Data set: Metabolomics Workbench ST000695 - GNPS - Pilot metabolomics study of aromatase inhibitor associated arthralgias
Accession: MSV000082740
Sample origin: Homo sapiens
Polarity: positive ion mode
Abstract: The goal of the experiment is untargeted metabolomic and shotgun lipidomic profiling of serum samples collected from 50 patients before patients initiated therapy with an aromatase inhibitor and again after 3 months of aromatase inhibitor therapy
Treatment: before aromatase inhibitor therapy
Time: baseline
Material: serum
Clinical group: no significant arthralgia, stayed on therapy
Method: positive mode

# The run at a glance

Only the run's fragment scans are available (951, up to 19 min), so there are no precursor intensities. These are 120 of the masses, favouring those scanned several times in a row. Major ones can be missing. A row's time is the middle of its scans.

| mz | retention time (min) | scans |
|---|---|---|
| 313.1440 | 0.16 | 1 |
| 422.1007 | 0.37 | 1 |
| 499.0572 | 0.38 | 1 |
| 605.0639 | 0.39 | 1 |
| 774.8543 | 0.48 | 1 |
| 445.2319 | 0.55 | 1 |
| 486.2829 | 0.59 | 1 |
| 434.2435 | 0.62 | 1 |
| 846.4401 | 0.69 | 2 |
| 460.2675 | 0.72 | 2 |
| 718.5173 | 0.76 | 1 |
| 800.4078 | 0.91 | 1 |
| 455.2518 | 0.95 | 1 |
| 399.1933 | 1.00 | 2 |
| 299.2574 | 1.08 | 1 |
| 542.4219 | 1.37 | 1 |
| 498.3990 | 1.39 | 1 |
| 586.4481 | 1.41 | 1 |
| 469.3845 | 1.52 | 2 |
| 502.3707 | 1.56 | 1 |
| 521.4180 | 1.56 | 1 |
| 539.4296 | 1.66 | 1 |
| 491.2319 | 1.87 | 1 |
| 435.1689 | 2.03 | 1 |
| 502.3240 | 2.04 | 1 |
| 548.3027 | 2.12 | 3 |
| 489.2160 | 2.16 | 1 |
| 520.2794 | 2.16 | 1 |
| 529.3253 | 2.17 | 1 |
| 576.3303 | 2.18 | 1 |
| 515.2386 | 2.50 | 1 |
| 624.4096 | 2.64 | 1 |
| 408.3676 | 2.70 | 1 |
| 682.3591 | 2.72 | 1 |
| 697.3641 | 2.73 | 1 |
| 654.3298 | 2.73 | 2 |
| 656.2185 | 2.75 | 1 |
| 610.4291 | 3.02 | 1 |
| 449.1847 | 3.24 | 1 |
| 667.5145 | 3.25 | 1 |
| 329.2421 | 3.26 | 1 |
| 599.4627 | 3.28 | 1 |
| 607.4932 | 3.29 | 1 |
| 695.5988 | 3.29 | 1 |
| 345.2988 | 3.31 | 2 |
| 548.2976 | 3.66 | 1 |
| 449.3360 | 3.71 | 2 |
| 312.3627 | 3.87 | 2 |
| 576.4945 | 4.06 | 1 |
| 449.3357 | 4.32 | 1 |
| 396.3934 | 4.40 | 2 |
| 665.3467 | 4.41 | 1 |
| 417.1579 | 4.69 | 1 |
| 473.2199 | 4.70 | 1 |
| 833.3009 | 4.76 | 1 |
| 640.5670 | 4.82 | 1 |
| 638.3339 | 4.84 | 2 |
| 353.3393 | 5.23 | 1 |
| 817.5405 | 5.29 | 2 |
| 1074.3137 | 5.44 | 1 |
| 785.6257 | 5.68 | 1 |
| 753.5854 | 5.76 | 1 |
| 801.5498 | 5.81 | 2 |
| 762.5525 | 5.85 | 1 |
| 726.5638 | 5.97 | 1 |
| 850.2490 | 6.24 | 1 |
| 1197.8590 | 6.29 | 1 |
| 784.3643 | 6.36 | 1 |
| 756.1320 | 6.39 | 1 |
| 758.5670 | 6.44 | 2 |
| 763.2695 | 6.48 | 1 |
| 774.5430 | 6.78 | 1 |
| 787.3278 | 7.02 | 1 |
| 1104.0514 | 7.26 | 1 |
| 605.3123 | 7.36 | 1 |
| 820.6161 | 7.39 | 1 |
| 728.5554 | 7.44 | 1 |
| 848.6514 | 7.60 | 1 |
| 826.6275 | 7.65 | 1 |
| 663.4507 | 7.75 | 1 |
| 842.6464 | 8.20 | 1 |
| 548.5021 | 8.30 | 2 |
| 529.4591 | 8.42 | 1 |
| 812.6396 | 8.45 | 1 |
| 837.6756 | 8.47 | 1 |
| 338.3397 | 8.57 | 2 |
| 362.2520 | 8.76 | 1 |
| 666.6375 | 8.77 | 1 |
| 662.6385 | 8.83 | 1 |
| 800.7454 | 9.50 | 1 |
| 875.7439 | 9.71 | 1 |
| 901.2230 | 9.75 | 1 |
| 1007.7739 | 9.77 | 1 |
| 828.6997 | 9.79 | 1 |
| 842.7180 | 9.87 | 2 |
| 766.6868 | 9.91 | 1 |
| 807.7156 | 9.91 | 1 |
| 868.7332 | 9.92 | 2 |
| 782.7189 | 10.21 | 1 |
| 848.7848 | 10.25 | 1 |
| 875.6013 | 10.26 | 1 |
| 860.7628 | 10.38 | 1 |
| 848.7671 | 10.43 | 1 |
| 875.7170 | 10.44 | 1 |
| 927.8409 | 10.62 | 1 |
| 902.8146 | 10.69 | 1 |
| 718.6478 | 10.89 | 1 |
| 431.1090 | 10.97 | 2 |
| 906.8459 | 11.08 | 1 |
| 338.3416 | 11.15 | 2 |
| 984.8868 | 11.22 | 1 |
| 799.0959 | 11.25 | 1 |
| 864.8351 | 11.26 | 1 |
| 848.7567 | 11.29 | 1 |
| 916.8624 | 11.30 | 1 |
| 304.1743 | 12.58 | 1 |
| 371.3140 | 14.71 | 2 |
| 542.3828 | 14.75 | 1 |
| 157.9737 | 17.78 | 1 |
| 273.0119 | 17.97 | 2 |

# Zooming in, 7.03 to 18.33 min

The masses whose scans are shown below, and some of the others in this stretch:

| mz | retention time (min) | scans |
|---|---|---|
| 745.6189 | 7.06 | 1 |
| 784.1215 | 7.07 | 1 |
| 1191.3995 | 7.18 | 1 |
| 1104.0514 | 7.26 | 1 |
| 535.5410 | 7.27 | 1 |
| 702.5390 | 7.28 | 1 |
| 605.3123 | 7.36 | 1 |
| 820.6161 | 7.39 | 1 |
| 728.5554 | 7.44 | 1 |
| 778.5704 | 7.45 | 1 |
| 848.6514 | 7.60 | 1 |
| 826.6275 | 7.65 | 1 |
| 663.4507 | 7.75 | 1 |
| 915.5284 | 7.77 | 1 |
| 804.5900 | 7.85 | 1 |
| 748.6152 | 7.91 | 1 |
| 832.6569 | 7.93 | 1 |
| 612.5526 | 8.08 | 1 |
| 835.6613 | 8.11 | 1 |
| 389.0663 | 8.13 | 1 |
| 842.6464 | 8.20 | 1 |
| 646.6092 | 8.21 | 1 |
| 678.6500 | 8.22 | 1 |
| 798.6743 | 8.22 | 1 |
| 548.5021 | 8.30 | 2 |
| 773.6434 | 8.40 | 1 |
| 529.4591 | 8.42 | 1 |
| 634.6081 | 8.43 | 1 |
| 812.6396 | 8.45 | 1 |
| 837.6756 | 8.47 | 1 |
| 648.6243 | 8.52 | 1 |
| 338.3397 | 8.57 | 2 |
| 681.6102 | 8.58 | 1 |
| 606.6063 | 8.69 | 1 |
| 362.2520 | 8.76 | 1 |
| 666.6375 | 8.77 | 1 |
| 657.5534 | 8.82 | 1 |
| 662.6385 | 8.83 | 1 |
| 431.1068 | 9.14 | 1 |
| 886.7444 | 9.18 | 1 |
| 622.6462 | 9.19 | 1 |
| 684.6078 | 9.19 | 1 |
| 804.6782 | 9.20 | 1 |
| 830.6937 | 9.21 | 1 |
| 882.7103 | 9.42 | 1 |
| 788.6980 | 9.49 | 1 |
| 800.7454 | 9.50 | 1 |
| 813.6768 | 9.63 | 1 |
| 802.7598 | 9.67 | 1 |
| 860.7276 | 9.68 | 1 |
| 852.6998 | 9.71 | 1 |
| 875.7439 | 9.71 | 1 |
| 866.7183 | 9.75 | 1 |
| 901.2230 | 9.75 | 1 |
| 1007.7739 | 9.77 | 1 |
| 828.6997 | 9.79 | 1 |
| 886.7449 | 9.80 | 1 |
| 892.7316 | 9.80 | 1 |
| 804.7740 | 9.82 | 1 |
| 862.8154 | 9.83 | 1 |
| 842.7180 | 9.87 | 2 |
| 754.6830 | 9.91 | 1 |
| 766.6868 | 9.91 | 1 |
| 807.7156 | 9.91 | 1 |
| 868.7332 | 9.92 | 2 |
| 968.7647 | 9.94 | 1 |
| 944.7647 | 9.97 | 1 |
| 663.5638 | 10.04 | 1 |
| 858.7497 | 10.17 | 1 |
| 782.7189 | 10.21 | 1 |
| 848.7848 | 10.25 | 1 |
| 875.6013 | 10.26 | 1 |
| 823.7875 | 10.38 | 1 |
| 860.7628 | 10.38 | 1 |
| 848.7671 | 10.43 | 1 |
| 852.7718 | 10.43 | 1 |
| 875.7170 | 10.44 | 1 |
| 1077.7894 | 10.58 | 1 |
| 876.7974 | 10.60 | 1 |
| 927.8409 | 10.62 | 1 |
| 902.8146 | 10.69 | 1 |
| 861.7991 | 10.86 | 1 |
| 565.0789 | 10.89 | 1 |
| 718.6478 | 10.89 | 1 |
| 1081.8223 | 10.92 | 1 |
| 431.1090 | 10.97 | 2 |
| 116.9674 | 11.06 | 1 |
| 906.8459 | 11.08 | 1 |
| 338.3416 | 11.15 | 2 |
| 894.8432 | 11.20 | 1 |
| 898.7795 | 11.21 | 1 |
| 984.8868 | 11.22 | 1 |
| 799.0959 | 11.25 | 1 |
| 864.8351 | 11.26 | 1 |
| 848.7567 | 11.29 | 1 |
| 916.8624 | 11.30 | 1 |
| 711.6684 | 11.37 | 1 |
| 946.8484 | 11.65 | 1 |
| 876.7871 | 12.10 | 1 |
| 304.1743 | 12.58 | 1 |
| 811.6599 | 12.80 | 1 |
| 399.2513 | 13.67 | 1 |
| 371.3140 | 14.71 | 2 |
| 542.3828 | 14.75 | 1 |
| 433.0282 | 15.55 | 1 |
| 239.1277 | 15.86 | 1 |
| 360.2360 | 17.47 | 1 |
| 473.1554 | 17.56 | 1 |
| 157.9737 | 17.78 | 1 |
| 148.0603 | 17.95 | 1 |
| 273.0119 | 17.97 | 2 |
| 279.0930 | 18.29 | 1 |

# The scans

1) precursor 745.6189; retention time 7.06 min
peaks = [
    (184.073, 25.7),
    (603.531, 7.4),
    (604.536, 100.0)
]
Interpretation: C42H86N2O6P+; most likely C42H85N2O6P as [M+H]+. No structure assigned.
Annotated peaks:
  m/z 184.073 C5H15NO4P+

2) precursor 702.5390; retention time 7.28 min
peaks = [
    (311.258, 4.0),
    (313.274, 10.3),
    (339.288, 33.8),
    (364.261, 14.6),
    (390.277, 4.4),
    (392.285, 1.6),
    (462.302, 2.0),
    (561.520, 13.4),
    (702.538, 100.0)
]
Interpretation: Level 3: C39H76NO7P | [M+H]+ | PE O-34:2 or isomer. Only the total of carbons and double bonds is known.
Annotated peaks:
  m/z 702.538 C39H77NO7P+ precursor
  m/z 390.277 C20H41NO4P+
  m/z 364.261 C18H39NO4P+
  m/z 339.288 C21H39O3+
  m/z 313.274 C19H37O3+
  m/z 311.258 C19H35O3+

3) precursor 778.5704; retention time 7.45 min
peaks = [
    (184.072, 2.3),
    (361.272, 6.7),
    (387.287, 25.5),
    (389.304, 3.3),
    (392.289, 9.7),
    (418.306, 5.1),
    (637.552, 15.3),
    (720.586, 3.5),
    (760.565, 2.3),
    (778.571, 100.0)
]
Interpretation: Composition C45H81NO7P+; not identified further.
Annotated peaks:
  m/z 778.571 C45H81NO7P+ precursor
  m/z 760.565 C45H79NO6P+ (loss of H2O)
  m/z 418.306 C22H45NO4P+
  m/z 389.304 C25H41O3+
  m/z 387.287 C25H39O3+
  m/z 361.272 C23H37O3+
  m/z 184.072 C5H15NO4P+

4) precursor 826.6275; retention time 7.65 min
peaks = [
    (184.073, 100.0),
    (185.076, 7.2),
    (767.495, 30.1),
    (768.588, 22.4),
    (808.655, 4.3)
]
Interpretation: Composition C47H89NO8P+; not identified further. Class: Glycerophospholipids.
Annotated peaks:
  m/z 768.588 C44H83NO7P+ (loss of C3H6O)
  m/z 184.073 C5H15NO4P+

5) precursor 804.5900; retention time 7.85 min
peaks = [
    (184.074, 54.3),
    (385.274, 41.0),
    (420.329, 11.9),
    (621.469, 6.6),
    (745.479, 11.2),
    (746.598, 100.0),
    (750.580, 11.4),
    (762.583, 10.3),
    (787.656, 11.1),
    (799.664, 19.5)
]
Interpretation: Composition C47H83NO7P+; not identified further. Class: Glycerophospholipids.
Annotated peaks:
  m/z 762.583 C45H81NO6P+ (loss of C2H2O)
  m/z 750.580 C44H81NO6P+ (loss of C3H2O)
  m/z 420.329 C29H42NO+
  m/z 184.074 C5H15NO4P+

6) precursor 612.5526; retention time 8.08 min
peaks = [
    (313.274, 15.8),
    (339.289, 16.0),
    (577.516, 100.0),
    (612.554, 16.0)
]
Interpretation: C37H74NO5+; most likely C37H70O5 as [M+NH4]+. No structure assigned. Class: Glycerolipids.
Annotated peaks:
  m/z 612.554 C37H74NO5+ precursor
  m/z 577.516 C37H69O4+ (loss of H2O + NH3)
  m/z 339.289 C21H39O3+
  m/z 313.274 C19H37O3+

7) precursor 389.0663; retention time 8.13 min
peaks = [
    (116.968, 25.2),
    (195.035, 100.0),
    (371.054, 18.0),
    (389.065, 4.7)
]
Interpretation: The ion at 195.035 would be the monomer if this is a proton-bound dimer. Candidate ion formulas, none certain: C13H18N4O6PS+ 0.24.

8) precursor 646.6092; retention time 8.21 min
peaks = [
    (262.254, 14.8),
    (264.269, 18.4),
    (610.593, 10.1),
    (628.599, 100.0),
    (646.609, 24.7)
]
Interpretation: Composition C42H80NO3+; not identified further.

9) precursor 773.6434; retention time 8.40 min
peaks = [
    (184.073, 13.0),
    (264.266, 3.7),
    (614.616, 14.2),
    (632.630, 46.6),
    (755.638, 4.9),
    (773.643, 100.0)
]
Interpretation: Precursor loses H2O to 755.638, C2H8NO4P to 632.630.

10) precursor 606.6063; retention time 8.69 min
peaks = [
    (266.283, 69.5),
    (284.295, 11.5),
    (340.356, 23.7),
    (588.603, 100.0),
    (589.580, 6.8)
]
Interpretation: Best ion formula, uncertain: C40H78NO2+. The selected precursor is its M+2 isotope peak.

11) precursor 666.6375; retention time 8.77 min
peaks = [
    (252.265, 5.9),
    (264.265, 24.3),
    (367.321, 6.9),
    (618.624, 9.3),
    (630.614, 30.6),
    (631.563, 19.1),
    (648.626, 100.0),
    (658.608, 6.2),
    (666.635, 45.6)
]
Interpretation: C42H84NO4+; most likely C42H83NO4 as [M+H]+. No structure assigned. This scan alone may not settle the call.
Annotated peaks:
  m/z 666.635 C42H84NO4+ precursor
  m/z 648.626 C42H82NO3+ (loss of H2O)
  m/z 367.321 C23H43O3+

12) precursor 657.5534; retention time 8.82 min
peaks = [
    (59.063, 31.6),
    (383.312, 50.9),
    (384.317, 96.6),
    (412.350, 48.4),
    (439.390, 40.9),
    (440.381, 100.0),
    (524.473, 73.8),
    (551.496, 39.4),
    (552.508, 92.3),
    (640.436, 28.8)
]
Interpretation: Best ion formula, uncertain: C41H78KO3+. Another ion of the same compound would help confirm this.
Annotated peaks:
  m/z 551.496 C37H68K+ (loss of C4H10O3)

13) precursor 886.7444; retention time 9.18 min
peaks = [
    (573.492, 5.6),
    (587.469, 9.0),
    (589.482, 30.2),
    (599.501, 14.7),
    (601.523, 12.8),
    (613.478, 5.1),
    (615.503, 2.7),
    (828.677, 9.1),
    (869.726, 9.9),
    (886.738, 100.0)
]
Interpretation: The ion is best explained as C55H100NO7+.
Annotated peaks:
  m/z 869.726 C55H97O7+ (loss of NH3)
  m/z 828.677 C51H90NO7+ (loss of C4H10)
  m/z 615.503 C39H67O5+
  m/z 601.523 C39H69O4+
  m/z 599.501 C39H67O4+
  m/z 589.482 C37H65O5+
  m/z 587.469 C37H63O5+
  m/z 573.492 C37H65O4+

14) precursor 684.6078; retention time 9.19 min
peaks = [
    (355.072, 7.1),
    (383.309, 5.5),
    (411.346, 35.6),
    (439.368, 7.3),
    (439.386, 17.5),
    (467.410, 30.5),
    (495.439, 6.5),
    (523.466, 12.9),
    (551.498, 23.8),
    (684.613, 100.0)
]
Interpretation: Composition C41H82NO6+; not identified further. This scan alone may not settle the call.
Annotated peaks:
  m/z 684.613 C41H82NO6+ precursor
  m/z 495.439 C31H59O4+ (loss of C10H23NO2)
  m/z 467.410 C29H55O4+
  m/z 411.346 C25H47O4+

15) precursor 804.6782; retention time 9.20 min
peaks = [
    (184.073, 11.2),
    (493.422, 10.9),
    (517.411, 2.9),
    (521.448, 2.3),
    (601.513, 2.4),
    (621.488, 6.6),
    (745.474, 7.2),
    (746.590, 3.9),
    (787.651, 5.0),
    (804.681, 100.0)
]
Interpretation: Level 3: PC O-38:0 | C46H94NO7P | [M+H]+.
Annotated peaks:
  m/z 804.681 C46H95NO7P+ precursor
  m/z 621.488 C34H70O7P+ (loss of C12H25N)
  m/z 184.073 C5H15NO4P+

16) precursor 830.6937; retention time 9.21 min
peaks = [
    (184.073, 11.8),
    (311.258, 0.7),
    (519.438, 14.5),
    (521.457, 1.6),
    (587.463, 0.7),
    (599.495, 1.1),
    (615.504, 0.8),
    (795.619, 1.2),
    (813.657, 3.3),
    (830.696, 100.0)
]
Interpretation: ether phosphatidylcholine; PC O-40:1; C48H96NO7P; [M+H]+. Only the total of carbons and double bonds is known.
Annotated peaks:
  m/z 830.696 C48H97NO7P+ precursor
  m/z 521.457 C33H61O4+
  m/z 311.258 C19H35O3+
  m/z 184.073 C5H15NO4P+

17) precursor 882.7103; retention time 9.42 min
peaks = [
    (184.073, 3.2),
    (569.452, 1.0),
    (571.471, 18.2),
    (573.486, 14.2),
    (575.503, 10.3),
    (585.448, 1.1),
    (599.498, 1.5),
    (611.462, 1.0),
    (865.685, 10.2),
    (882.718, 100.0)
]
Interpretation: C55H96NO7+; most likely C55H92O7 as [M+NH4]+. No structure assigned. Class: Glycerolipids.
Annotated peaks:
  m/z 882.718 C55H96NO7+ precursor
  m/z 575.503 C37H67O4+
  m/z 573.486 C37H65O4+
  m/z 571.471 C37H63O4+

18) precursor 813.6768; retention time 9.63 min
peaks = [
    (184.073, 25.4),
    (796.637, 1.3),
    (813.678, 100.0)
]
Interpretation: sphingomyelin; SM 42:2;O2; C47H93N2O6P; [M+H]+. Only the total of carbons and double bonds is known.
Annotated peaks:
  m/z 813.678 C47H94N2O6P+ precursor
  m/z 184.073 C5H15NO4P+

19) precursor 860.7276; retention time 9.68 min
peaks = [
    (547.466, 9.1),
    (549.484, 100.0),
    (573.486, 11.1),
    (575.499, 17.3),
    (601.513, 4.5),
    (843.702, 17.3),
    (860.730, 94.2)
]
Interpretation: Composition C53H98NO7+; not identified further. This scan alone may not settle the call.

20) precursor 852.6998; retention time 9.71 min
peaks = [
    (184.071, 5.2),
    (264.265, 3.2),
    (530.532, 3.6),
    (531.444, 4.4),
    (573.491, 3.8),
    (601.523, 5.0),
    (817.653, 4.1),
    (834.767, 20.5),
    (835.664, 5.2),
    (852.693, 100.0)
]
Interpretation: Formula only (level 4): ion C54H94NO6+; adduct uncertain.
Annotated peaks:
  m/z 530.532 C36H68NO+

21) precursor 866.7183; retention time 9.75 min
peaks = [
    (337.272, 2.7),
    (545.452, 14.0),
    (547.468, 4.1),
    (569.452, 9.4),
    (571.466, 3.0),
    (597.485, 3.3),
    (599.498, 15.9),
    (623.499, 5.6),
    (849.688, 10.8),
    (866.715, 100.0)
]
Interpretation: The ion is best explained as C55H96NO6+.
Annotated peaks:
  m/z 866.715 C55H96NO6+ precursor
  m/z 597.485 C39H65O4+
  m/z 337.272 C21H37O3+

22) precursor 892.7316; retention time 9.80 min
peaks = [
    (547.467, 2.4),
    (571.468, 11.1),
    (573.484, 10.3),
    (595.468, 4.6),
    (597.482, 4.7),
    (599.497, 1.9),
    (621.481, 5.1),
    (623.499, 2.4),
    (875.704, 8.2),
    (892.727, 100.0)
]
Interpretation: Precursor ion composition C57H98NO6+; no structure assigned.

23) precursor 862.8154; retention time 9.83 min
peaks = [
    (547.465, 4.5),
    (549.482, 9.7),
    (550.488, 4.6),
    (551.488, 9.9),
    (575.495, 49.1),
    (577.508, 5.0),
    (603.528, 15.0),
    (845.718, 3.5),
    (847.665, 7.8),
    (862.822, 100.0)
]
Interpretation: Best ion formula, uncertain: C55H108NO5+.

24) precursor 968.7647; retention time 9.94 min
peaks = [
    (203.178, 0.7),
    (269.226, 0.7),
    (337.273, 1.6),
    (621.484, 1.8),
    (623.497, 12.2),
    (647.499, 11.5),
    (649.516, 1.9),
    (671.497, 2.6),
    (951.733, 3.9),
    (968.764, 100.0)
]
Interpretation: Precursor ion composition C63H102NO6+; no structure assigned.
Annotated peaks:
  m/z 968.764 C63H102NO6+ precursor
  m/z 649.516 C43H69O4+
  m/z 621.484 C41H65O4+
  m/z 337.273 C21H37O3+
  m/z 269.226 C20H29+

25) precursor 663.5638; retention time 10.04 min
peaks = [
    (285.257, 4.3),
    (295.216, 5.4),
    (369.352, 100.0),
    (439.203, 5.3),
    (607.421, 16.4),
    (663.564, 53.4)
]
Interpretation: Candidate ion formulas, none certain: C40H75N2O5+ 0.19.

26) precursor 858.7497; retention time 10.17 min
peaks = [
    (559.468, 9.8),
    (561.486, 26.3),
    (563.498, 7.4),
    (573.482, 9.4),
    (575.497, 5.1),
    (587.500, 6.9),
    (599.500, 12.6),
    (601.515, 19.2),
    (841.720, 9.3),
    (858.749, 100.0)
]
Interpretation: Best ion formula, uncertain: C54H100NO6+. This spectrum alone may not be enough to confirm it.

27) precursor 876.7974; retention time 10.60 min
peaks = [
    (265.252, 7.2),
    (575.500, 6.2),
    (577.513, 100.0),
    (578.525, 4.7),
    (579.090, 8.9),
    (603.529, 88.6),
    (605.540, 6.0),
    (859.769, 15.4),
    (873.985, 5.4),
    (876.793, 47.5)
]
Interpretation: Composition C55H106NO6+; not identified further. This scan alone may not settle the call.

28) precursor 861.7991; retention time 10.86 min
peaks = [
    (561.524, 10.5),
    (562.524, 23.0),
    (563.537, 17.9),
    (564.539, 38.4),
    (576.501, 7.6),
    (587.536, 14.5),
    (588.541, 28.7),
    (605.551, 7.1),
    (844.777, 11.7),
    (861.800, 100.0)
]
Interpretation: Best ion formula, uncertain: C55H106NO5+. The selected precursor is its M+1 isotope peak.

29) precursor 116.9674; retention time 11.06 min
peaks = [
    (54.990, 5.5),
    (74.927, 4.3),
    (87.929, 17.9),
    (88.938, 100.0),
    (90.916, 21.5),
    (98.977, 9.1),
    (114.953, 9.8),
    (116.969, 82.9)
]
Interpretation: Likely inorganic or metal-containing ion.

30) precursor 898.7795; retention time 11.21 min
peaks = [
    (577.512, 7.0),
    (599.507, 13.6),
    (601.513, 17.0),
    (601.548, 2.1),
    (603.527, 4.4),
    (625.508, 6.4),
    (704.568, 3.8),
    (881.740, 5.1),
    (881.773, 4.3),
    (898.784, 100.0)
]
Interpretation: Best ion formula, uncertain: C57H104NO6+. This scan alone may not settle the call.

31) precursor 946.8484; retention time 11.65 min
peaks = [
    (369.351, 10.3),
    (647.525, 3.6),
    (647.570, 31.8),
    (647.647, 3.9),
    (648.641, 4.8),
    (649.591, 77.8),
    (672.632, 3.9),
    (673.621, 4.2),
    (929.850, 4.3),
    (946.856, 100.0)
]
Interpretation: Best ion formula, uncertain: C63H112NO4+.
Structure candidates for C63H108O4 [M+NH4]+, most likely first:
  CCCCCC=CCC=CCCCCCCCC(=O)OC(CC=CCCCCCCCC(=O)OC1CCC2(C)C(=CCC3C2CCC2(C)C(C(C)CCCC(C)C)CCC32)C1)CCCCCC (in silico) 0.20
  something else 0.80
Annotated peaks:
  m/z 946.856 C63H112NO4+ precursor
  m/z 672.632 C44H82NO3+
  m/z 649.591 C45H77O2+
  m/z 647.647 C47H83+
  m/z 369.351 C27H45+

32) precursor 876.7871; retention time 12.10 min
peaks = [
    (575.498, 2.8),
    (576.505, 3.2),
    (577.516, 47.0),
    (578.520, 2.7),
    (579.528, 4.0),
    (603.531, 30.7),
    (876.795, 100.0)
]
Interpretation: Best ion formula, uncertain: C55H104NO6+.

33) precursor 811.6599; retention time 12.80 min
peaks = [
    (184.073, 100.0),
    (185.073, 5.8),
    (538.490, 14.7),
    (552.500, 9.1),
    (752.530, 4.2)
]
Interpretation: Probably SM 42:3;O2, C47H91N2O6P, as [M+H]+.
Annotated peaks:
  m/z 184.073 C5H15NO4P+

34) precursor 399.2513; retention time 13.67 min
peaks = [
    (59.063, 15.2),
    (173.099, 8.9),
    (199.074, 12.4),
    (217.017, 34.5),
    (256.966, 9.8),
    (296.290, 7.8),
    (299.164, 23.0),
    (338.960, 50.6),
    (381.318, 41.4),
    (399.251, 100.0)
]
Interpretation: Best ion formula, uncertain: C18H40O7P+.

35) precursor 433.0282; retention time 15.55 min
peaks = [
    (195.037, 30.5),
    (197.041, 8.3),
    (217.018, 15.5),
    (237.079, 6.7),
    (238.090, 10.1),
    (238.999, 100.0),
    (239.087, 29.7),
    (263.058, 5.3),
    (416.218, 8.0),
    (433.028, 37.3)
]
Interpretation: Candidate ion formulas, none certain: C13H15N4O9P2+ 0.14.

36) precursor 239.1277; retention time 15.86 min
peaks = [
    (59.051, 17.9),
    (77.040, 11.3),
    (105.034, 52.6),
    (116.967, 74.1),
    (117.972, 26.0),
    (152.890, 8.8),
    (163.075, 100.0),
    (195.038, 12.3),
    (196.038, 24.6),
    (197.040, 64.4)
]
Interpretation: C13H19O4+; most likely C13H18O4 as [M+H]+. No structure assigned.

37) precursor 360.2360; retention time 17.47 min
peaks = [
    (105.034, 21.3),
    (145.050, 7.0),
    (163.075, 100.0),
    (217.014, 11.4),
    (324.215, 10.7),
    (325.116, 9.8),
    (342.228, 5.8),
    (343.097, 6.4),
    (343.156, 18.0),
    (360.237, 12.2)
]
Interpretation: Candidate ion formulas, none certain: C18H34NO6+ 0.80. The first would be C18H33NO6 as [M+H]+. Assuming C18H34NO6+: assigned product ions: 342.228 C18H32NO5+, 163.075 C10H11O2+, 145.050 C6H9O4+, 105.034 C7H5O+.

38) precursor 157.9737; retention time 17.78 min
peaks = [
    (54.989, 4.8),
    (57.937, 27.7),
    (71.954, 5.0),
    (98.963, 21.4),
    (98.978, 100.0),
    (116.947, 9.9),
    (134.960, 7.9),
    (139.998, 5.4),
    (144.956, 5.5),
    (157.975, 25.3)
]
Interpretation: Likely inorganic or metal-containing ion.

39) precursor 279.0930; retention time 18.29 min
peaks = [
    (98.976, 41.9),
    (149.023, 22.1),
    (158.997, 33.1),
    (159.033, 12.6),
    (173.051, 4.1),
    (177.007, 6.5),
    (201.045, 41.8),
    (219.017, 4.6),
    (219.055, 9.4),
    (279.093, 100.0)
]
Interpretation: Composition C18H16OP+; not identified further.

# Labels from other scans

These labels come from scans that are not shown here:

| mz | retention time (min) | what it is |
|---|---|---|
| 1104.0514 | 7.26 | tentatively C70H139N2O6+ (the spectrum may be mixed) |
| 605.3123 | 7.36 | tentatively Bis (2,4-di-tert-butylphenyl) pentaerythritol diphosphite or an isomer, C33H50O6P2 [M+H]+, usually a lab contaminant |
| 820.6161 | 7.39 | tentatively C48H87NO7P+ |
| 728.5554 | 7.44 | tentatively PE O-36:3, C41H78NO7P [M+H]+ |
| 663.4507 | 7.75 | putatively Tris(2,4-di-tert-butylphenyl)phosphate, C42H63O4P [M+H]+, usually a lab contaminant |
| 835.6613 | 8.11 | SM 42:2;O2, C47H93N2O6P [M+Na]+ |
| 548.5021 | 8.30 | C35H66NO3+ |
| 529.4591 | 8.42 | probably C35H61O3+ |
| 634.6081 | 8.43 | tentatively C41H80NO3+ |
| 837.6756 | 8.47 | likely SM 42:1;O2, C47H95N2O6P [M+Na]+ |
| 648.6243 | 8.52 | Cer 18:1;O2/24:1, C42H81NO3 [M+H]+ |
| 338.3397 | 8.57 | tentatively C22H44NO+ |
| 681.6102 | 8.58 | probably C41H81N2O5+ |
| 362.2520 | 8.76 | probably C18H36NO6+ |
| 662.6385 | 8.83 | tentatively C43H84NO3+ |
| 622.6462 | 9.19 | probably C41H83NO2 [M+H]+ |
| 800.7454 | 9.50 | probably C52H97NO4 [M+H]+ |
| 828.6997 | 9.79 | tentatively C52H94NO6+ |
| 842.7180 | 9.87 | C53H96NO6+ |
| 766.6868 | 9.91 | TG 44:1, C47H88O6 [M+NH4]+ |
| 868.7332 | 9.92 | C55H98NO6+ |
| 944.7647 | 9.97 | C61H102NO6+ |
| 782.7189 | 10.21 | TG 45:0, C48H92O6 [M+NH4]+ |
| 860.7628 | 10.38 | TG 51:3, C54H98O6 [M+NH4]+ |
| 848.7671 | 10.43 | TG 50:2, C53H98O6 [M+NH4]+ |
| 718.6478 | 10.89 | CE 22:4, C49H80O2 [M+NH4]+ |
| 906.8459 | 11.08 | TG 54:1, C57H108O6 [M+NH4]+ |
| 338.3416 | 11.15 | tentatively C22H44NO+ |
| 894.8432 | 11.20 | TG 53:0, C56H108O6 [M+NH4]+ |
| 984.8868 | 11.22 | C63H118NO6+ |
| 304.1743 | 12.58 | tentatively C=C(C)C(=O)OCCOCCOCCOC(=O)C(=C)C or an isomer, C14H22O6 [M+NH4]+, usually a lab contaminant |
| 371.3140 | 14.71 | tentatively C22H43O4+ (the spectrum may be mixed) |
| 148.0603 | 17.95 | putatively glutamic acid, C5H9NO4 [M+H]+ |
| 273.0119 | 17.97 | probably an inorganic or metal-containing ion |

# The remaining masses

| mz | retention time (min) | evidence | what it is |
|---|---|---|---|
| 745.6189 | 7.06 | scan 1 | probably C42H85N2O6P [M+H]+ |
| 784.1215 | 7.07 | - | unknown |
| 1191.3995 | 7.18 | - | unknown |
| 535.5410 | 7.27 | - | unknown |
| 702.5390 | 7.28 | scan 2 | tentatively PE O-34:2 or an isomer, C39H76NO7P [M+H]+ |
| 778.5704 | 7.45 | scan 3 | C45H81NO7P+ |
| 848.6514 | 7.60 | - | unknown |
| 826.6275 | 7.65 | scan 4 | C47H89NO8P+ |
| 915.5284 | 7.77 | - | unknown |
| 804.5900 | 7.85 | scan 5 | C47H83NO7P+ |
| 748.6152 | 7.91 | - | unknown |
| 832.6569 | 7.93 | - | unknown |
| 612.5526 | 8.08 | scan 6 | probably C37H70O5 [M+NH4]+ |
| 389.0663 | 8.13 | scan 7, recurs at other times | unknown (perhaps background, or a peak's tail) |
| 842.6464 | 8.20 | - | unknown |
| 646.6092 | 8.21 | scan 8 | probably C42H80NO3+ |
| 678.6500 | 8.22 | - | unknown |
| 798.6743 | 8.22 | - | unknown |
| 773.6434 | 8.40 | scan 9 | unknown |
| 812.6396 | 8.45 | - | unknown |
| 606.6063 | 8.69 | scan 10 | perhaps an isotope peak of C40H78NO2+ |
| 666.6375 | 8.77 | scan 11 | probably C42H83NO4 [M+H]+ |
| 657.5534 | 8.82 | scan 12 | tentatively C41H78KO3+ |
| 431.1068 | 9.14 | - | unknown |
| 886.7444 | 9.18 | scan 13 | C55H100NO7+ |
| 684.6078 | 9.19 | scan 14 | probably C41H82NO6+ |
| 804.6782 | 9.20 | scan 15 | PC O-38:0, C46H94NO7P [M+H]+ |
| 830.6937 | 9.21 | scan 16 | PC O-40:1, C48H96NO7P [M+H]+ |
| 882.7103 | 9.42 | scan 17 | probably C55H92O7 [M+NH4]+ |
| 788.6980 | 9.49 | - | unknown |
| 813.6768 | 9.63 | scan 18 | SM 42:2;O2, C47H93N2O6P [M+H]+ |
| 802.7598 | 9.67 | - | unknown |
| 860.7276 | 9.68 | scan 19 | probably C53H98NO7+ |
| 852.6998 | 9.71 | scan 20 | C54H94NO6+ |
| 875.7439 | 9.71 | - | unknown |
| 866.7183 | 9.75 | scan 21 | C55H96NO6+ |
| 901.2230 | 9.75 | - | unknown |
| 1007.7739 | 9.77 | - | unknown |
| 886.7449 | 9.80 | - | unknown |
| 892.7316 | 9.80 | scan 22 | C57H98NO6+ |
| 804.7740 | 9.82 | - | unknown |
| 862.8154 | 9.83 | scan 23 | tentatively C55H108NO5+ |
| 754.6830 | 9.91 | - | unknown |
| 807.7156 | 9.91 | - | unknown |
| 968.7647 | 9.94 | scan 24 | C63H102NO6+ |
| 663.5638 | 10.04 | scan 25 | unknown |
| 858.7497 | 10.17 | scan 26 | tentatively C54H100NO6+ |
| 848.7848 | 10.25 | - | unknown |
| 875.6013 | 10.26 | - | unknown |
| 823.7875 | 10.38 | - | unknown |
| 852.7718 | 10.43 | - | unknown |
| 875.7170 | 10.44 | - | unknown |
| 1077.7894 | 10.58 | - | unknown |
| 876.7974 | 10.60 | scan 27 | probably C55H106NO6+ |
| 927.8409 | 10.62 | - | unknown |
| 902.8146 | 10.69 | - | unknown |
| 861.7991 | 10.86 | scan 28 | perhaps an isotope peak of C55H106NO5+ |
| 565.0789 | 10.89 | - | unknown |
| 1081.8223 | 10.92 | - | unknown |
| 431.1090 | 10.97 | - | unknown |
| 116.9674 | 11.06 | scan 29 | probably an inorganic or metal-containing ion |
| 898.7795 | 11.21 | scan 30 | tentatively C57H104NO6+ |
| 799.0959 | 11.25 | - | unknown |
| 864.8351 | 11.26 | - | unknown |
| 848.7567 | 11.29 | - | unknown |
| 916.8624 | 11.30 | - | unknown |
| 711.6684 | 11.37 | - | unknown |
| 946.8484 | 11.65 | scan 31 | tentatively C63H112NO4+ |
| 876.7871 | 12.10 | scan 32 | perhaps an isotope peak of C55H104NO6+ |
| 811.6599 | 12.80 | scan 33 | likely SM 42:3;O2, C47H91N2O6P [M+H]+ |
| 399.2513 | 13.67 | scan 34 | tentatively C18H40O7P+ |
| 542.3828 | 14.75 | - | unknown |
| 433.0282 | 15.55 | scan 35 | unknown |
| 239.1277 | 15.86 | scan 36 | probably C13H18O4 [M+H]+ |
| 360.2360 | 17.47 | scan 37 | unknown |
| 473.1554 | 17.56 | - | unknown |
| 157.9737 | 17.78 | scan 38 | probably an inorganic or metal-containing ion |
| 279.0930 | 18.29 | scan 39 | probably C18H16OP+ |